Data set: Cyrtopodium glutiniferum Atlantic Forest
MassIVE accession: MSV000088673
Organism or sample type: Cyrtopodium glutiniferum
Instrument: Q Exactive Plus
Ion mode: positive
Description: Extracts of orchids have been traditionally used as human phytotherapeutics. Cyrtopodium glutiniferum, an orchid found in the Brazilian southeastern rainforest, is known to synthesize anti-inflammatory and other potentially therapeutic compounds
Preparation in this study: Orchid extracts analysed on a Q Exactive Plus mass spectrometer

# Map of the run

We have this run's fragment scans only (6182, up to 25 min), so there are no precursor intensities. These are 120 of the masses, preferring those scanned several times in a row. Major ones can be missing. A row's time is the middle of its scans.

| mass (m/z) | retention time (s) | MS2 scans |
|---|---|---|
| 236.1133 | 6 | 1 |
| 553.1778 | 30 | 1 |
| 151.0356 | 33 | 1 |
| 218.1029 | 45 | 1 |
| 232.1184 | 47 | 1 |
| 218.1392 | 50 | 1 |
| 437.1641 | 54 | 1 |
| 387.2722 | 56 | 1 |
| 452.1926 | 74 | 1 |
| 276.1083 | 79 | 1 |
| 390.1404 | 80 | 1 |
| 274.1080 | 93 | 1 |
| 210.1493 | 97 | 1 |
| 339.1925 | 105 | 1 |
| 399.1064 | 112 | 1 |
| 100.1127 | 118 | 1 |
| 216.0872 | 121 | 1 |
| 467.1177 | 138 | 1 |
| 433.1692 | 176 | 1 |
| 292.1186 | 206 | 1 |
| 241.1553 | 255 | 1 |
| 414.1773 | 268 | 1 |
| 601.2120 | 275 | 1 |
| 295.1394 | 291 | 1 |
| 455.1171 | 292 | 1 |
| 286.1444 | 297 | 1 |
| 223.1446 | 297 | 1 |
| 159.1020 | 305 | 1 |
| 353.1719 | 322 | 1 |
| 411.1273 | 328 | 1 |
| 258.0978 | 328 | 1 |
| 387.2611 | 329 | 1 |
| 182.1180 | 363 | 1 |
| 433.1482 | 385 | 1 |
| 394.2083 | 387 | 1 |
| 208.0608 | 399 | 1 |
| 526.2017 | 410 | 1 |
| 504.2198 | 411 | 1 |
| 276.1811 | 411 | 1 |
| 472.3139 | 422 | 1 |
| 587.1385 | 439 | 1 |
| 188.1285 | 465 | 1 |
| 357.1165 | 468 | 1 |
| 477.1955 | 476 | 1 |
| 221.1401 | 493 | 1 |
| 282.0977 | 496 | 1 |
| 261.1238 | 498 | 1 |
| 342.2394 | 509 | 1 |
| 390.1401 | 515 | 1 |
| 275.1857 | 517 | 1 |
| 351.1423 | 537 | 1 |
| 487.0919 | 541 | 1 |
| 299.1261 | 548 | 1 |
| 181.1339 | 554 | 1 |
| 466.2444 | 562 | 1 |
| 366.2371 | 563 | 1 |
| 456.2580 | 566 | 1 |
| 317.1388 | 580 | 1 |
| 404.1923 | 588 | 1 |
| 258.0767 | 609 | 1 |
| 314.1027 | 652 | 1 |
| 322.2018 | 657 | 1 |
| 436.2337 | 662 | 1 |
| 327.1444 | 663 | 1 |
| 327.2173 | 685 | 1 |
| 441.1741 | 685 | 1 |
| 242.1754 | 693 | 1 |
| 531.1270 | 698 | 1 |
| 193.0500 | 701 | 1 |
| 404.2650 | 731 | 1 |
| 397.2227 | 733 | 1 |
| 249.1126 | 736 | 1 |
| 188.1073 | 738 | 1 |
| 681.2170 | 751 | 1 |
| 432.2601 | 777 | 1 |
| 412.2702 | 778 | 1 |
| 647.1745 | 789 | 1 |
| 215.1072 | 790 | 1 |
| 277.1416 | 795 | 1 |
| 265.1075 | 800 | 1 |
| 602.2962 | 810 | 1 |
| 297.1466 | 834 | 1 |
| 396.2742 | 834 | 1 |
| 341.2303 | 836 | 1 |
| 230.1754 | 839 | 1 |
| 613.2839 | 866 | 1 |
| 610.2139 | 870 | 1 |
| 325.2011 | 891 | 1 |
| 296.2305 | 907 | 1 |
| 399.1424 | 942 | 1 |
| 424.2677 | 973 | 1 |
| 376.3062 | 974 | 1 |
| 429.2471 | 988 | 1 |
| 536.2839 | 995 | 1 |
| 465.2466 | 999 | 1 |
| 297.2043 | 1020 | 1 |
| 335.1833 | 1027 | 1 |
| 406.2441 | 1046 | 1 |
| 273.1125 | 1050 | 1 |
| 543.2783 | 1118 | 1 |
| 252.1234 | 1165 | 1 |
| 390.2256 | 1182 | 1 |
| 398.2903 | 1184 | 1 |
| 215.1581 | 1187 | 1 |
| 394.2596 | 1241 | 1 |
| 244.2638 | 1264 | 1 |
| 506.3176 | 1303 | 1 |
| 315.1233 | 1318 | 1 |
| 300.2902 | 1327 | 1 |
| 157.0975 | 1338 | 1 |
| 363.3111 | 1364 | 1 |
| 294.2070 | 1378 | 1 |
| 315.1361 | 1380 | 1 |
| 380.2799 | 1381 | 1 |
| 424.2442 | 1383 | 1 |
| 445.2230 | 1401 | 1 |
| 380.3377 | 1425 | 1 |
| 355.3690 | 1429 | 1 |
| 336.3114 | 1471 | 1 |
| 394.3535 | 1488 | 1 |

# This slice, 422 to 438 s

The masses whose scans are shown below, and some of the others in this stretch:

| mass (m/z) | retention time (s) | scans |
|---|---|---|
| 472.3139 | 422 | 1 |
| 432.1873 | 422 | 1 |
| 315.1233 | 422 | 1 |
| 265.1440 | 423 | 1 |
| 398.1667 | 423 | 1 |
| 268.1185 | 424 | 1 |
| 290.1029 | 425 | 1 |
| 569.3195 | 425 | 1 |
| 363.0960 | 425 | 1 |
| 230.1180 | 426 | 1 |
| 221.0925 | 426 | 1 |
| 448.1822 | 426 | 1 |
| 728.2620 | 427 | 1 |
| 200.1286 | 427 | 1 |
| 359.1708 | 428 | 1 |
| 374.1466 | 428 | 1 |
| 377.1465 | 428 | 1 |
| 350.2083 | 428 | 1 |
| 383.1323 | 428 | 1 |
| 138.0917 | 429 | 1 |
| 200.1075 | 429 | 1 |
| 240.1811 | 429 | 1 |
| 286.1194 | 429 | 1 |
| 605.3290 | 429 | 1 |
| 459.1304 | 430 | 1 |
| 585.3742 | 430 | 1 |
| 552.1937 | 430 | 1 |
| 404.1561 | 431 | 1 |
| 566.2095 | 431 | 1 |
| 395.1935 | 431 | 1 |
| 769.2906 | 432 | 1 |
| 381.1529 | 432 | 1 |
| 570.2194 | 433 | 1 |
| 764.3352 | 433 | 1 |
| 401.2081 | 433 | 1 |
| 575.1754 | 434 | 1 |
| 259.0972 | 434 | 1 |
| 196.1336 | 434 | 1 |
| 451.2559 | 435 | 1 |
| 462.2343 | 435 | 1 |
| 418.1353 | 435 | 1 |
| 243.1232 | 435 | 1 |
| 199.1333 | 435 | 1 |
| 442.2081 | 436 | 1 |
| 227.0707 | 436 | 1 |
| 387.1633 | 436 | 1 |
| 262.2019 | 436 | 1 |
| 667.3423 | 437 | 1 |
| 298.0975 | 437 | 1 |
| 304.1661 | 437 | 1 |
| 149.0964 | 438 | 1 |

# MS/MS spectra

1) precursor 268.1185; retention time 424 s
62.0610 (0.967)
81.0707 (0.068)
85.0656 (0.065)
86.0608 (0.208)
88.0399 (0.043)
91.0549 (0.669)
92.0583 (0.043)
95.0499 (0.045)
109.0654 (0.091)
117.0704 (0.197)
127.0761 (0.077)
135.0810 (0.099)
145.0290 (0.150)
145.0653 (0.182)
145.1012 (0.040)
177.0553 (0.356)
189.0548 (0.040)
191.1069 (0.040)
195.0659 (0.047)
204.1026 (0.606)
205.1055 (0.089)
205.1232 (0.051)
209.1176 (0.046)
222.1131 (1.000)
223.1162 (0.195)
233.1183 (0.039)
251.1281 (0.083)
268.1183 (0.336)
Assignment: Ion C13H18NO5+, likely [M+H]+ of C13H17NO5; structure open.
Annotated peaks:
- 62.0610: C2H8NO+
- 81.0707: C6H9+
- 85.0656: C5H9O+
- 86.0608: C4H8NO+
- 88.0399: C3H6NO2+
- 91.0549: C7H7+
- 95.0499: C6H7O+
- 109.0654: C7H9O+
- 117.0704: C9H9+
- 127.0761: C7H11O2+
- 135.0810: C9H11O+
- 145.0290: C9H5O2+
- 145.0653: C10H9O+
- 177.0553: C10H9O3+ (C3H9NO2 lost)
- 195.0659: C10H11O4+ (C3H7NO lost)
- 204.1026: C12H14NO2+ (CH2O2 + H2O lost)
- 209.1176: C12H17O3+ (CHNO2 lost)
- 222.1131: C12H16NO3+ (CH2O2 lost)
- 268.1183: C13H18NO5+ precursor

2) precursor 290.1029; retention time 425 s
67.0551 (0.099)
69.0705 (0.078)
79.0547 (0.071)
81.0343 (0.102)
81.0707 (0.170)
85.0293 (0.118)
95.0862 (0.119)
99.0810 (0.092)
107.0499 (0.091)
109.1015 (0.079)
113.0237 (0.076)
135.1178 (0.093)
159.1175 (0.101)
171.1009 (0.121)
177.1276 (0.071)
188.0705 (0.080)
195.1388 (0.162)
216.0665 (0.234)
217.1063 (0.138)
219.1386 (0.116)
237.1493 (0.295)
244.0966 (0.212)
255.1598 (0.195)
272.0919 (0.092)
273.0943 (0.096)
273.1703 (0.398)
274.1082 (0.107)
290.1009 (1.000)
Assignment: Low-mass fragments fit 159.1175 C12H15+, 113.0237 C5H5O3+, 109.1015 C8H13+, 107.0499 C7H7O+, 99.0810 C6H11O+, 95.0862 C7H11+, 85.0293 C4H5O2+, 81.0707 C6H9+, 81.0343 C5H5O+, 79.0547 C6H7+, 69.0705 C5H9+, 67.0551 C5H7+.

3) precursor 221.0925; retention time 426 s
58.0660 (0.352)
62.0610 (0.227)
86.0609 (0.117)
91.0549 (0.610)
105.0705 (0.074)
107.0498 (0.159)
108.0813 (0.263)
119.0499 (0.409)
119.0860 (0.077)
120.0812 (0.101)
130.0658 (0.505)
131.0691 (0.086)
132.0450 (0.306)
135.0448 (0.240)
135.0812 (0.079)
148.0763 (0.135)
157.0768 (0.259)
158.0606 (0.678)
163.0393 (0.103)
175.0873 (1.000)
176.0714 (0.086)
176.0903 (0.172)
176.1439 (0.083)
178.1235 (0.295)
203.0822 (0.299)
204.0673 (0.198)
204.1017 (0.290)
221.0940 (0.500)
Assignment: [M+H]+ of C11H12N2O3; best candidate, uncertain: Oxindolylalanine, NC(CC1C(=O)Nc2ccccc21)C(=O)O.
Annotated peaks:
- 58.0660: C3H8N+
- 62.0610: C2H8NO+
- 86.0609: C4H8NO+
- 91.0549: C7H7+
- 105.0705: C8H9+
- 107.0498: C7H7O+
- 108.0813: C7H10N+
- 119.0499: C8H7O+
- 119.0860: C9H11+
- 120.0812: C8H10N+
- 130.0658: C9H8N+ (C2H5NO3 lost)
- 132.0450: C8H6NO+ (C3H7NO2 lost)
- 135.0448: C8H7O2+ (C3H6N2O lost)
- 135.0812: C9H11O+ (C2H2N2O2 lost)
- 148.0763: C9H10NO+ (C2H3NO2 lost)
- 157.0768: C10H9N2+ (CH2O2 + H2O lost)
- 158.0606: C10H8NO+ (CH5NO2 lost)
- 163.0393: C9H7O3+ (C2H6N2 lost)
- 175.0873: C10H11N2O+ (CH2O2 lost)
- 176.0714: C10H10NO2+ (CH3NO lost)
- 203.0822: C11H11N2O2+ (H2O lost)
- 204.0673: C11H10NO3+ (NH3 lost)
- 221.0940: C11H13N2O3+ precursor
Structure candidates for C11H12N2O3 [M+H]+, most likely first:
- Oxindolylalanine, NC(CC1C(=O)Nc2ccccc21)C(=O)O: 0.64
- 5-hydroxy-l-tryptophan, NC(Cc1c[nH]c2ccc(O)cc12)C(=O)O: 0.05
- something else: 0.31

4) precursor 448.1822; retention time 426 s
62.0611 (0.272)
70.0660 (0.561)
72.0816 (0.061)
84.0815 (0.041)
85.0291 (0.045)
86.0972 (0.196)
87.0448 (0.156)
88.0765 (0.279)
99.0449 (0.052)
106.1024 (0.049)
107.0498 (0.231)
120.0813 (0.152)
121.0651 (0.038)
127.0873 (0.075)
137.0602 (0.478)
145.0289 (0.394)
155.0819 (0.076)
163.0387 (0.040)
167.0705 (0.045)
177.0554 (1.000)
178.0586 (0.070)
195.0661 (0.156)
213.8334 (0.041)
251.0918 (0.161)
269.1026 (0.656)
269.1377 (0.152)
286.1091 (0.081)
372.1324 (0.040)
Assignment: The ion is C19H30NO11+.
Annotated peaks:
- 85.0291: C4H5O2+
- 87.0448: C4H7O2+
- 99.0449: C5H7O2+
- 107.0498: C7H7O+
- 137.0602: C8H9O2+
- 145.0289: C9H5O2+
- 167.0705: C9H11O3+
- 177.0554: C10H9O3+
- 195.0661: C10H11O4+
- 251.0918: C13H15O5+
- 269.1026: C13H17O6+
- 286.1091: C16H16NO4+

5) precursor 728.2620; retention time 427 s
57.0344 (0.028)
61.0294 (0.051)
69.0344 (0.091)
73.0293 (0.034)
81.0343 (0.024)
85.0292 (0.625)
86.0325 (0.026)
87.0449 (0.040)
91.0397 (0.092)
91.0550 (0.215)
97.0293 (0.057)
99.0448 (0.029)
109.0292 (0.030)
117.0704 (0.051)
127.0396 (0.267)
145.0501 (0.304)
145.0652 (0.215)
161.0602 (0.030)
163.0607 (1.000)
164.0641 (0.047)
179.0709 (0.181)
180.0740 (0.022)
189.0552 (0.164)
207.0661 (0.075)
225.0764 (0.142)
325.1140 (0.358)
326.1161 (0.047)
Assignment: The ion is C29H46NO20+.
Annotated peaks:
- 61.0294: C2H5O2+
- 69.0344: C4H5O+
- 85.0292: C4H5O2+
- 87.0449: C4H7O2+
- 91.0397: C3H7O3+
- 91.0550: C7H7+
- 97.0293: C5H5O2+
- 117.0704: C9H9+
- 127.0396: C6H7O3+
- 145.0501: C6H9O4+
- 145.0652: C10H9O+
- 163.0607: C6H11O5+
- 179.0709: C10H11O3+
- 189.0552: C11H9O3+
- 207.0661: C11H11O4+
- 225.0764: C11H13O5+
- 325.1140: C12H21O10+

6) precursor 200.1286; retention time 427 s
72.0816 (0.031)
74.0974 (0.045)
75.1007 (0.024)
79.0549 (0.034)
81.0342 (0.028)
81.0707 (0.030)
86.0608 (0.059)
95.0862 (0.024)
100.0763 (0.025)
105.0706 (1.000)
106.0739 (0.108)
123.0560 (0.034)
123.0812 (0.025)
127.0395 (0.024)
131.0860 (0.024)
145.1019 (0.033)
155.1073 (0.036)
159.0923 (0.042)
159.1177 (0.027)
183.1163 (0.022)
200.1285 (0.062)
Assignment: The ion is C10H18NO3+.
Annotated peaks:
- 74.0974: C4H12N+
- 86.0608: C4H8NO+
- 105.0706: C8H9+
- 200.1285: C10H18NO3+ precursor

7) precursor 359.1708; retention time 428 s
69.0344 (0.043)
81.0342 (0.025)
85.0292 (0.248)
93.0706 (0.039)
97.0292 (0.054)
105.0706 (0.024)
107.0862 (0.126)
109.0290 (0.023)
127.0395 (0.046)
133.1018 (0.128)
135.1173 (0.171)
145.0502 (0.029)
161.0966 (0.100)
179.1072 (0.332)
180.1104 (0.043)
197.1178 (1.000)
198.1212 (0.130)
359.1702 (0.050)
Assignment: The ion is C17H27O8+. Class: Organooxygen compounds.
Annotated peaks:
- 69.0344: C4H5O+
- 85.0292: C4H5O2+
- 97.0292: C5H5O2+
- 107.0862: C8H11+
- 127.0395: C6H7O3+
- 133.1018: C10H13+
- 135.1173: C10H15+
- 161.0966: C11H13O+
- 179.1072: C11H15O2+
- 197.1178: C11H17O3+
- 359.1702: C17H27O8+ precursor

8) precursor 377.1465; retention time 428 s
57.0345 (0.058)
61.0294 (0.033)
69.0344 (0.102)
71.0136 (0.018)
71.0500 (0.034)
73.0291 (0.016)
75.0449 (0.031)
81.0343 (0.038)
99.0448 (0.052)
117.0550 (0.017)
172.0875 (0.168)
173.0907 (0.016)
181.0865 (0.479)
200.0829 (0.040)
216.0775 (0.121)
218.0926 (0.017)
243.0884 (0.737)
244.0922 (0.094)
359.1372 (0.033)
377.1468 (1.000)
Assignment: Putatively Riboflavin (C17H20N4O6, [M+H]+): Cc1cc2nc3c(=O)[nH]c(=O)nc-3n(CC(O)C(O)C(O)CO)c2cc1C. Class: Organoheterocyclic compounds > Pteridines and derivatives.
Annotated peaks:
- 57.0345: C3H5O+
- 61.0294: C2H5O2+
- 69.0344: C4H5O+
- 71.0136: C3H3O2+
- 71.0500: C4H7O+
- 73.0291: C3H5O2+
- 75.0449: C3H7O2+
- 81.0343: C5H5O+
- 99.0448: C5H7O2+
- 117.0550: C5H9O3+
- 172.0875: C10H10N3+
- 200.0829: C11H10N3O+
- 216.0775: C11H10N3O2+
- 218.0926: C11H12N3O2+
- 359.1372: C17H19N4O5+ (H2O lost)
- 377.1468: C17H21N4O6+ precursor

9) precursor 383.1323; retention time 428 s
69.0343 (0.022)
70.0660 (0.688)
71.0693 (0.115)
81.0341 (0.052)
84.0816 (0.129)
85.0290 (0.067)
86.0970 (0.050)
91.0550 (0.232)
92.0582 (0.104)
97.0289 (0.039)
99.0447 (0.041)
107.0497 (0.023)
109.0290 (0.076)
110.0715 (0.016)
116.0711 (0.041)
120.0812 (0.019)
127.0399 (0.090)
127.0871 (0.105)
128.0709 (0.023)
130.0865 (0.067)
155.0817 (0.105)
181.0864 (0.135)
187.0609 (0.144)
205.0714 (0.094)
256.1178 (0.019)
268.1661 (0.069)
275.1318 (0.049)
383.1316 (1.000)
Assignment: Low-mass fragments fit 130.0865 C6H12NO2+, 127.0871 C6H11N2O+, 127.0399 C6H7O3+, 116.0711 C5H10NO2+, 109.0290 C6H5O2+, 99.0447 C5H7O2+, 97.0289 C5H5O2+, 91.0550 C7H7+, 86.0970 C5H12N+, 85.0290 C4H5O2+, 84.0816 C5H10N+, 81.0341 C5H5O+, 70.0660 C4H8N+. Possible markers: 91.0550 (benzyl or tropylium), 84.0816 (lysine or pipecolate immonium), 70.0660 (proline immonium).

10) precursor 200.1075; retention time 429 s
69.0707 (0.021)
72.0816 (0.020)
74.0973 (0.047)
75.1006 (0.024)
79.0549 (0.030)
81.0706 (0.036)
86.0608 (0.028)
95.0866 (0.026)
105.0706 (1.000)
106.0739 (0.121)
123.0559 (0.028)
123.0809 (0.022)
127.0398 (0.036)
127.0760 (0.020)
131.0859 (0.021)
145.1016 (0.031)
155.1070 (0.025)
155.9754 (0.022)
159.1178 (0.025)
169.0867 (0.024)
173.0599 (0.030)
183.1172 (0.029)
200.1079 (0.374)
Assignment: The ion is C13H14NO+.
Annotated peaks:
- 105.0706: C8H9+ (C5H5NO lost)
- 200.1079: C13H14NO+ precursor

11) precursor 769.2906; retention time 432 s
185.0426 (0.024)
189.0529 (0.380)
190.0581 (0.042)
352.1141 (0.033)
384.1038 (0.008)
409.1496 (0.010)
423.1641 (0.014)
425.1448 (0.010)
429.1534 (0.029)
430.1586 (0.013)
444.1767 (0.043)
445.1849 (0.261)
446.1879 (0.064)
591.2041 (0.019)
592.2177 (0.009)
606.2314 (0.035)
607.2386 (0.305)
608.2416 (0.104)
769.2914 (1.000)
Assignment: Ion C34H50NaO18+, likely [M+Na]+ of C34H50O18; structure open. Class: Lignan glycosides.
Annotated peaks:
- 185.0426: C6H10NaO5+
- 189.0529: C9H10NaO3+
- 429.1534: C21H26NaO8+
- 444.1767: C22H29NaO8+•
- 445.1849: C22H30NaO8+
- 607.2386: C28H40NaO13+
- 769.2914: C34H50NaO18+ precursor
Structure candidates for C34H50O18 [M+Na]+, most likely first:
- COc1cc(CC(CO)C(CO)Cc2cc(OC)c(OC3OC(CO)C(O)C(O)C3O)c(OC)c2)cc(OC)c1OC1OC(CO)C(O)C(O)C1O (in silico): 0.22
- something else: 0.78

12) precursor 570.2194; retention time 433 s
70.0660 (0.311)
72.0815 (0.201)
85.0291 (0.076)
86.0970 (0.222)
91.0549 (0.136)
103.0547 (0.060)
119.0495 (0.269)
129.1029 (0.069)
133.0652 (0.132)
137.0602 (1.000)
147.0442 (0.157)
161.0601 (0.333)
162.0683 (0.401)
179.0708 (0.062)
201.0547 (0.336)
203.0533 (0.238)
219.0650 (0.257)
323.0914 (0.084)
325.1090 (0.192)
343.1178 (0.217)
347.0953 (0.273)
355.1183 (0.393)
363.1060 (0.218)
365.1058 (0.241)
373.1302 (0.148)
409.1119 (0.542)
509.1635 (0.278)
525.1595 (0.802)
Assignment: The ion is C26H36NO13+. A better scan would help confirm this.

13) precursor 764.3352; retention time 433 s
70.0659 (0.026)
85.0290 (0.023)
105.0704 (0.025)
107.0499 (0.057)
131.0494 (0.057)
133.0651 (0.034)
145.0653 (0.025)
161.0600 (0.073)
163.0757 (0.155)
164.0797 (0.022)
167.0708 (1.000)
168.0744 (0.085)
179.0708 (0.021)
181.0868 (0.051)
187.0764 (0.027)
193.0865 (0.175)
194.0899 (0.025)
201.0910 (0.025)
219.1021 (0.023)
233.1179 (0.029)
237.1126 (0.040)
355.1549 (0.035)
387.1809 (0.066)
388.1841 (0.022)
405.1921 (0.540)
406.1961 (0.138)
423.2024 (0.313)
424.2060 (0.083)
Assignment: Elutes with scan 11, and together they fit one molecule, C34H50O18, as [M+Na]+ there and [M+NH4]+ here. So this ion is probably C34H54NO18+.
Annotated peaks:
- 107.0499: C7H7O+
- 131.0494: C9H7O+
- 161.0600: C10H9O2+
- 163.0757: C10H11O2+
- 167.0708: C9H11O3+
- 181.0868: C10H13O3+
- 193.0865: C11H13O3+
- 237.1126: C13H17O4+
- 405.1921: C22H29O7+
- 423.2024: C22H31O8+

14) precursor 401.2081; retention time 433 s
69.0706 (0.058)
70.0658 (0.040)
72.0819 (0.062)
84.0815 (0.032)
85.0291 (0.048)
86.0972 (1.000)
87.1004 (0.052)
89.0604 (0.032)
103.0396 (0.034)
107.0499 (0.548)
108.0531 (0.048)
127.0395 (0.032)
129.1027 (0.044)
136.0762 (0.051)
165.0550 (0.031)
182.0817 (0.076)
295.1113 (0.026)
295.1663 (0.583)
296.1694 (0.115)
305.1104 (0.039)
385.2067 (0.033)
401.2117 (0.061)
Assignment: Ion C22H29N2O5+, likely [M+H]+ of C22H28N2O5; structure open. Class: Carboxylic acids and derivatives.
Annotated peaks:
- 69.0706: C5H9+
- 72.0819: C4H10N+
- 85.0291: C4H5O2+
- 86.0972: C5H12N+
- 107.0499: C7H7O+
- 129.1027: C6H13N2O+
- 136.0762: C8H10NO+
- 182.0817: C9H12NO3+
- 295.1663: C15H23N2O4+
- 401.2117: C22H29N2O5+ precursor

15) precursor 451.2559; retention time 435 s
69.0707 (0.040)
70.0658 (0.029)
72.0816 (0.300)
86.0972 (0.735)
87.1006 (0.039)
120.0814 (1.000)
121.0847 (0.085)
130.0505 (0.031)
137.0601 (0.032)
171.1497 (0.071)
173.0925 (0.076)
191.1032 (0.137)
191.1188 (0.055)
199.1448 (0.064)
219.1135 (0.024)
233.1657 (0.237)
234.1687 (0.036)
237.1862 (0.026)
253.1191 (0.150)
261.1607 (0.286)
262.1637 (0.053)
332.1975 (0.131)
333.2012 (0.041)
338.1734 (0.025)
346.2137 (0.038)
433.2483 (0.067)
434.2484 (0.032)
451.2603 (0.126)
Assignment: Ion C22H35N4O6+, likely [M+H]+ of C22H34N4O6; structure open.
Annotated peaks:
- 72.0816: C4H10N+
- 86.0972: C5H12N+
- 120.0814: C8H10N+
- 171.1497: C9H19N2O+
- 173.0925: C7H13N2O3+
- 191.1032: C7H15N2O4+
- 191.1188: C11H15N2O+
- 199.1448: C10H19N2O2+
- 233.1657: C14H21N2O+
- 253.1191: C12H17N2O4+
- 261.1607: C15H21N2O2+
- 433.2483: C22H33N4O5+ (H2O lost)
- 451.2603: C22H35N4O6+ precursor
Structure candidates for C22H34N4O6 [M+H]+, most likely first:
- CCC(C)C(N)C(=O)NC(Cc1ccccc1)C(=O)NC(C)C(=O)NC(C(=O)O)C(C)O (in silico): 0.14
- something else: 0.86

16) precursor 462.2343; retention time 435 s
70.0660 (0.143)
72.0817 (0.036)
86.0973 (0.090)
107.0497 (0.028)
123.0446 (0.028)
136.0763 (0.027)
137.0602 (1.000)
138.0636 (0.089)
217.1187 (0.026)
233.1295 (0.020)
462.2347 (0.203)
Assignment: Low-mass fragments fit 86.0973 C5H12N+, 70.0660 C4H8N+.

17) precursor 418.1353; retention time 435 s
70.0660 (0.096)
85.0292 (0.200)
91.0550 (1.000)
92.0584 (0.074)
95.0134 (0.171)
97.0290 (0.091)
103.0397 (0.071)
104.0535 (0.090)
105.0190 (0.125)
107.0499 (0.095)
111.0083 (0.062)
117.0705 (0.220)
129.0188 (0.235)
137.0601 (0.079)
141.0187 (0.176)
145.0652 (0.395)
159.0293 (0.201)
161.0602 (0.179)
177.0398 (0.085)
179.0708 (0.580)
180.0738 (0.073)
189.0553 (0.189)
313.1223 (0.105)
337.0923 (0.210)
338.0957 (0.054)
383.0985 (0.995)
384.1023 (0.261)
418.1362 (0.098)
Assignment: The ion is C17H24NO11+. Class: Organooxygen compounds.
Annotated peaks:
- 85.0292: C4H5O2+
- 91.0550: C7H7+
- 95.0134: C5H3O2+
- 97.0290: C5H5O2+
- 103.0397: C4H7O3+
- 105.0190: C3H5O4+
- 107.0499: C7H7O+
- 111.0083: C5H3O3+
- 117.0705: C9H9+
- 129.0188: C5H5O4+
- 137.0601: C8H9O2+
- 141.0187: C6H5O4+
- 145.0652: C10H9O+
- 159.0293: C6H7O5+
- 161.0602: C10H9O2+
- 177.0398: C6H9O6+
- 179.0708: C10H11O3+
- 189.0553: C11H9O3+
- 383.0985: C17H19O10+ (H2O + NH3 lost)
- 418.1362: C17H24NO11+ precursor

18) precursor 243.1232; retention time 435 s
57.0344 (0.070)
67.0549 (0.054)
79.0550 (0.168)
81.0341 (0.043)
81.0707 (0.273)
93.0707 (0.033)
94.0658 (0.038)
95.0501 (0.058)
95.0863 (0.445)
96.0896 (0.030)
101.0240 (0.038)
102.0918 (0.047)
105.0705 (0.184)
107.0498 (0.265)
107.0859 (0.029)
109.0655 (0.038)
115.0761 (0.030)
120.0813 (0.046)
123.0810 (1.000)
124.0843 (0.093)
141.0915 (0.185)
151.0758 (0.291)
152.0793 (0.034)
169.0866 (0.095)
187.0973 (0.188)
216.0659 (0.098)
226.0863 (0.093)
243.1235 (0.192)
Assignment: The ion is C12H19O5+.
Annotated peaks:
- 57.0344: C3H5O+
- 67.0549: C5H7+
- 79.0550: C6H7+
- 81.0341: C5H5O+
- 81.0707: C6H9+
- 95.0501: C6H7O+
- 95.0863: C7H11+
- 105.0705: C8H9+
- 107.0498: C7H7O+
- 123.0810: C8H11O+
- 141.0915: C8H13O2+
- 151.0758: C9H11O2+ (C3H8O3 lost)
- 169.0866: C9H13O3+ (C3H6O2 lost)
- 187.0973: C9H15O4+ (C3H4O lost)
- 243.1235: C12H19O5+ precursor

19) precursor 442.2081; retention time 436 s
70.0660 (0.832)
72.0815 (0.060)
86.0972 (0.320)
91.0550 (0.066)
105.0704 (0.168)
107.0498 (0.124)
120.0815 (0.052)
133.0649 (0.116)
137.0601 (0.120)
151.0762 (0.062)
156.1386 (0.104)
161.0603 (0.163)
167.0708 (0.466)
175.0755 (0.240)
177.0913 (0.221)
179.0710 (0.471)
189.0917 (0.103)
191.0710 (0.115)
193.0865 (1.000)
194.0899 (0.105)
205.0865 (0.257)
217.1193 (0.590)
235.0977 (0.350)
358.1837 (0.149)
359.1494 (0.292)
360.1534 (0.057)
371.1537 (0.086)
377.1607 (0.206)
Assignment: The ion is C21H32NO9+.
Annotated peaks:
- 91.0550: C7H7+
- 105.0704: C8H9+
- 107.0498: C7H7O+
- 133.0649: C9H9O+
- 137.0601: C8H9O2+
- 151.0762: C9H11O2+
- 156.1386: C9H18NO+
- 161.0603: C10H9O2+
- 167.0708: C9H11O3+
- 175.0755: C11H11O2+
- 177.0913: C11H13O2+
- 179.0710: C10H11O3+
- 189.0917: C12H13O2+
- 191.0710: C11H11O3+
- 193.0865: C11H13O3+
- 205.0865: C12H13O3+
- 235.0977: C13H15O4+
- 377.1607: C20H25O7+

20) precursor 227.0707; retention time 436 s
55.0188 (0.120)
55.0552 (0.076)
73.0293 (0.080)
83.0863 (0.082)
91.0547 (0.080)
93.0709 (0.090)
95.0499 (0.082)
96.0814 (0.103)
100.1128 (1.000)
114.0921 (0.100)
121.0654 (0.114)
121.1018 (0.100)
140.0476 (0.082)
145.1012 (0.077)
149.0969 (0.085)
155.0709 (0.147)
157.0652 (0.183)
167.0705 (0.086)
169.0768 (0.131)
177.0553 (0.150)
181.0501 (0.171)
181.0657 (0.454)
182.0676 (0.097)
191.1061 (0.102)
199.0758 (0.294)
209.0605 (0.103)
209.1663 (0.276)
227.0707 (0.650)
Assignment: The ion is C14H11O3+.

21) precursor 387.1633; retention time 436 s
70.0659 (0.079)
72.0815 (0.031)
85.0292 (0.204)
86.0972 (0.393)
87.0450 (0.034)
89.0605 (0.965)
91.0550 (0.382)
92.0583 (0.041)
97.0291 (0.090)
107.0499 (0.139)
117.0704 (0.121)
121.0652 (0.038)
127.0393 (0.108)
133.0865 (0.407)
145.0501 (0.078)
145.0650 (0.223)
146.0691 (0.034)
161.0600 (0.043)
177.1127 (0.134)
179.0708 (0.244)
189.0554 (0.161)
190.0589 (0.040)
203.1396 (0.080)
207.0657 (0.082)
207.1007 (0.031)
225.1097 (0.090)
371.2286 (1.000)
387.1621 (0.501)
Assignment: Low-mass fragments fit 145.0501 C6H9O4+, 133.0865 C6H13O3+, 127.0393 C6H7O3+, 117.0704 C9H9+, 107.0499 C7H7O+, 97.0291 C5H5O2+, 91.0550 C7H7+, 89.0605 C4H9O2+, 86.0972 C5H12N+, 85.0292 C4H5O2+, 70.0659 C4H8N+. Possible markers: 133.0865 (polyethylene glycol unit), 91.0550 (benzyl or tropylium), 89.0605 (polyethylene glycol unit).

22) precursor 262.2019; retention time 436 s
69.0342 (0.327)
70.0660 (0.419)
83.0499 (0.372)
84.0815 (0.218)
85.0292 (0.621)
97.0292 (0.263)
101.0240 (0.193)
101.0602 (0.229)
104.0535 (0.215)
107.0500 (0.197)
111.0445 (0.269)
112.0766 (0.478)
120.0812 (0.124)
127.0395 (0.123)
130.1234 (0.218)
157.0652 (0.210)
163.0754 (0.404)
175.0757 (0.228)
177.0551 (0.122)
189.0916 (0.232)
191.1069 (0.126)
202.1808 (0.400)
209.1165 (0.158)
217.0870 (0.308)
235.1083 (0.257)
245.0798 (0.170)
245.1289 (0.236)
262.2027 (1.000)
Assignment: Precursor loses C2H4O2 to 202.1808. Candidate ion formulas, none certain: C13H28NO4+ 0.57. If C13H28NO4+: assigned product ions: 202.1808 C11H24NO2+, 127.0395 C6H7O3+, 111.0445 C6H7O2+, 107.0500 C7H7O+, 101.0602 C5H9O2+, 101.0240 C4H5O3+, 97.0292 C5H5O2+, 85.0292 C4H5O2+, 83.0499 C5H7O+, 69.0342 C4H5O+.

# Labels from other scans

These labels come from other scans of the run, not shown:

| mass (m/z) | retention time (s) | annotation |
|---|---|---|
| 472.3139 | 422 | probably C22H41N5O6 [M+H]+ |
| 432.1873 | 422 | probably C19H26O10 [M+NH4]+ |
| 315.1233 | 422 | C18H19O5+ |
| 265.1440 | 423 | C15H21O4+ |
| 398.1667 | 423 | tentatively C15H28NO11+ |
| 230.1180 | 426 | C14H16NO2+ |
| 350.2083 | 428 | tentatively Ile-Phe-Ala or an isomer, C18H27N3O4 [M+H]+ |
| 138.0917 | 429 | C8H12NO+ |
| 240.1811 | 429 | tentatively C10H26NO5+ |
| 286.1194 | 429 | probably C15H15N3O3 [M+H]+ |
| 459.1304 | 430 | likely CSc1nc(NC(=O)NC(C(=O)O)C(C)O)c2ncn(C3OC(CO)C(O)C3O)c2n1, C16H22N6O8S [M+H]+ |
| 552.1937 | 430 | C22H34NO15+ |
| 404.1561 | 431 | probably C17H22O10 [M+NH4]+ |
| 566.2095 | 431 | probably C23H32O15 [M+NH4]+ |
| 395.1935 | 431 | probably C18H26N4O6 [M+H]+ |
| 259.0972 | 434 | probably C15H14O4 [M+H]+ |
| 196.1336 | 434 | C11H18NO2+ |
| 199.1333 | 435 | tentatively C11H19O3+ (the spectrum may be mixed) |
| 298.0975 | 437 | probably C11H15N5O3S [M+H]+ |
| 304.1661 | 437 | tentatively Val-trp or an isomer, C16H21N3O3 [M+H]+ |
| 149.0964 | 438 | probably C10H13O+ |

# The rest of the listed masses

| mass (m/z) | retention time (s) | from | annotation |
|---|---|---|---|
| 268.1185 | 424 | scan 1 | probably C13H17NO5 [M+H]+ |
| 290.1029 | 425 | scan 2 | not assigned |
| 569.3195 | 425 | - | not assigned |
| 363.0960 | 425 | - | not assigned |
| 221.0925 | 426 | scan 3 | tentatively Oxindolylalanine, C11H12N2O3 [M+H]+ |
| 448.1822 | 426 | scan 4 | C19H30NO11+ |
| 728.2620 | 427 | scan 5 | C29H46NO20+ |
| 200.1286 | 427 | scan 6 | C10H18NO3+ |
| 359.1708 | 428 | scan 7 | C17H27O8+ |
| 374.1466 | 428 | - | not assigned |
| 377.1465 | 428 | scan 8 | putatively Riboflavin, C17H20N4O6 [M+H]+ |
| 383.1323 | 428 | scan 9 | not assigned |
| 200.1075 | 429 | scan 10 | C13H14NO+ |
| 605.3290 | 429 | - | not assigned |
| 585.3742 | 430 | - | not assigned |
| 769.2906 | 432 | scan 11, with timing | probably [M+Na]+ of the molecule that gives 764.3352 (C34H50O18) |
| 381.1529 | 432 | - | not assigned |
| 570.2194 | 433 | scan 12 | probably C26H36NO13+ |
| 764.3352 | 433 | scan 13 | probably C34H50O18 [M+NH4]+ |
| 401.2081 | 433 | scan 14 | probably C22H28N2O5 [M+H]+ |
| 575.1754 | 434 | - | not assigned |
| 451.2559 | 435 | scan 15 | probably C22H34N4O6 [M+H]+ |
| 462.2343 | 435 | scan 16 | not assigned |
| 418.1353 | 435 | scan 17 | C17H24NO11+ |
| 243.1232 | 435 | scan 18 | C12H19O5+ |
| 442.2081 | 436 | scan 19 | C21H32NO9+ |
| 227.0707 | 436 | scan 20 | probably C14H11O3+ |
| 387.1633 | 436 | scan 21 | not assigned |
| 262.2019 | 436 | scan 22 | not assigned |
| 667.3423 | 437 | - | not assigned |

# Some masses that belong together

- At 433 s, 2 masses probably come from one molecule, C34H50O18: 764.3352 [M+NH4]+ and 769.2906 [M+Na]+.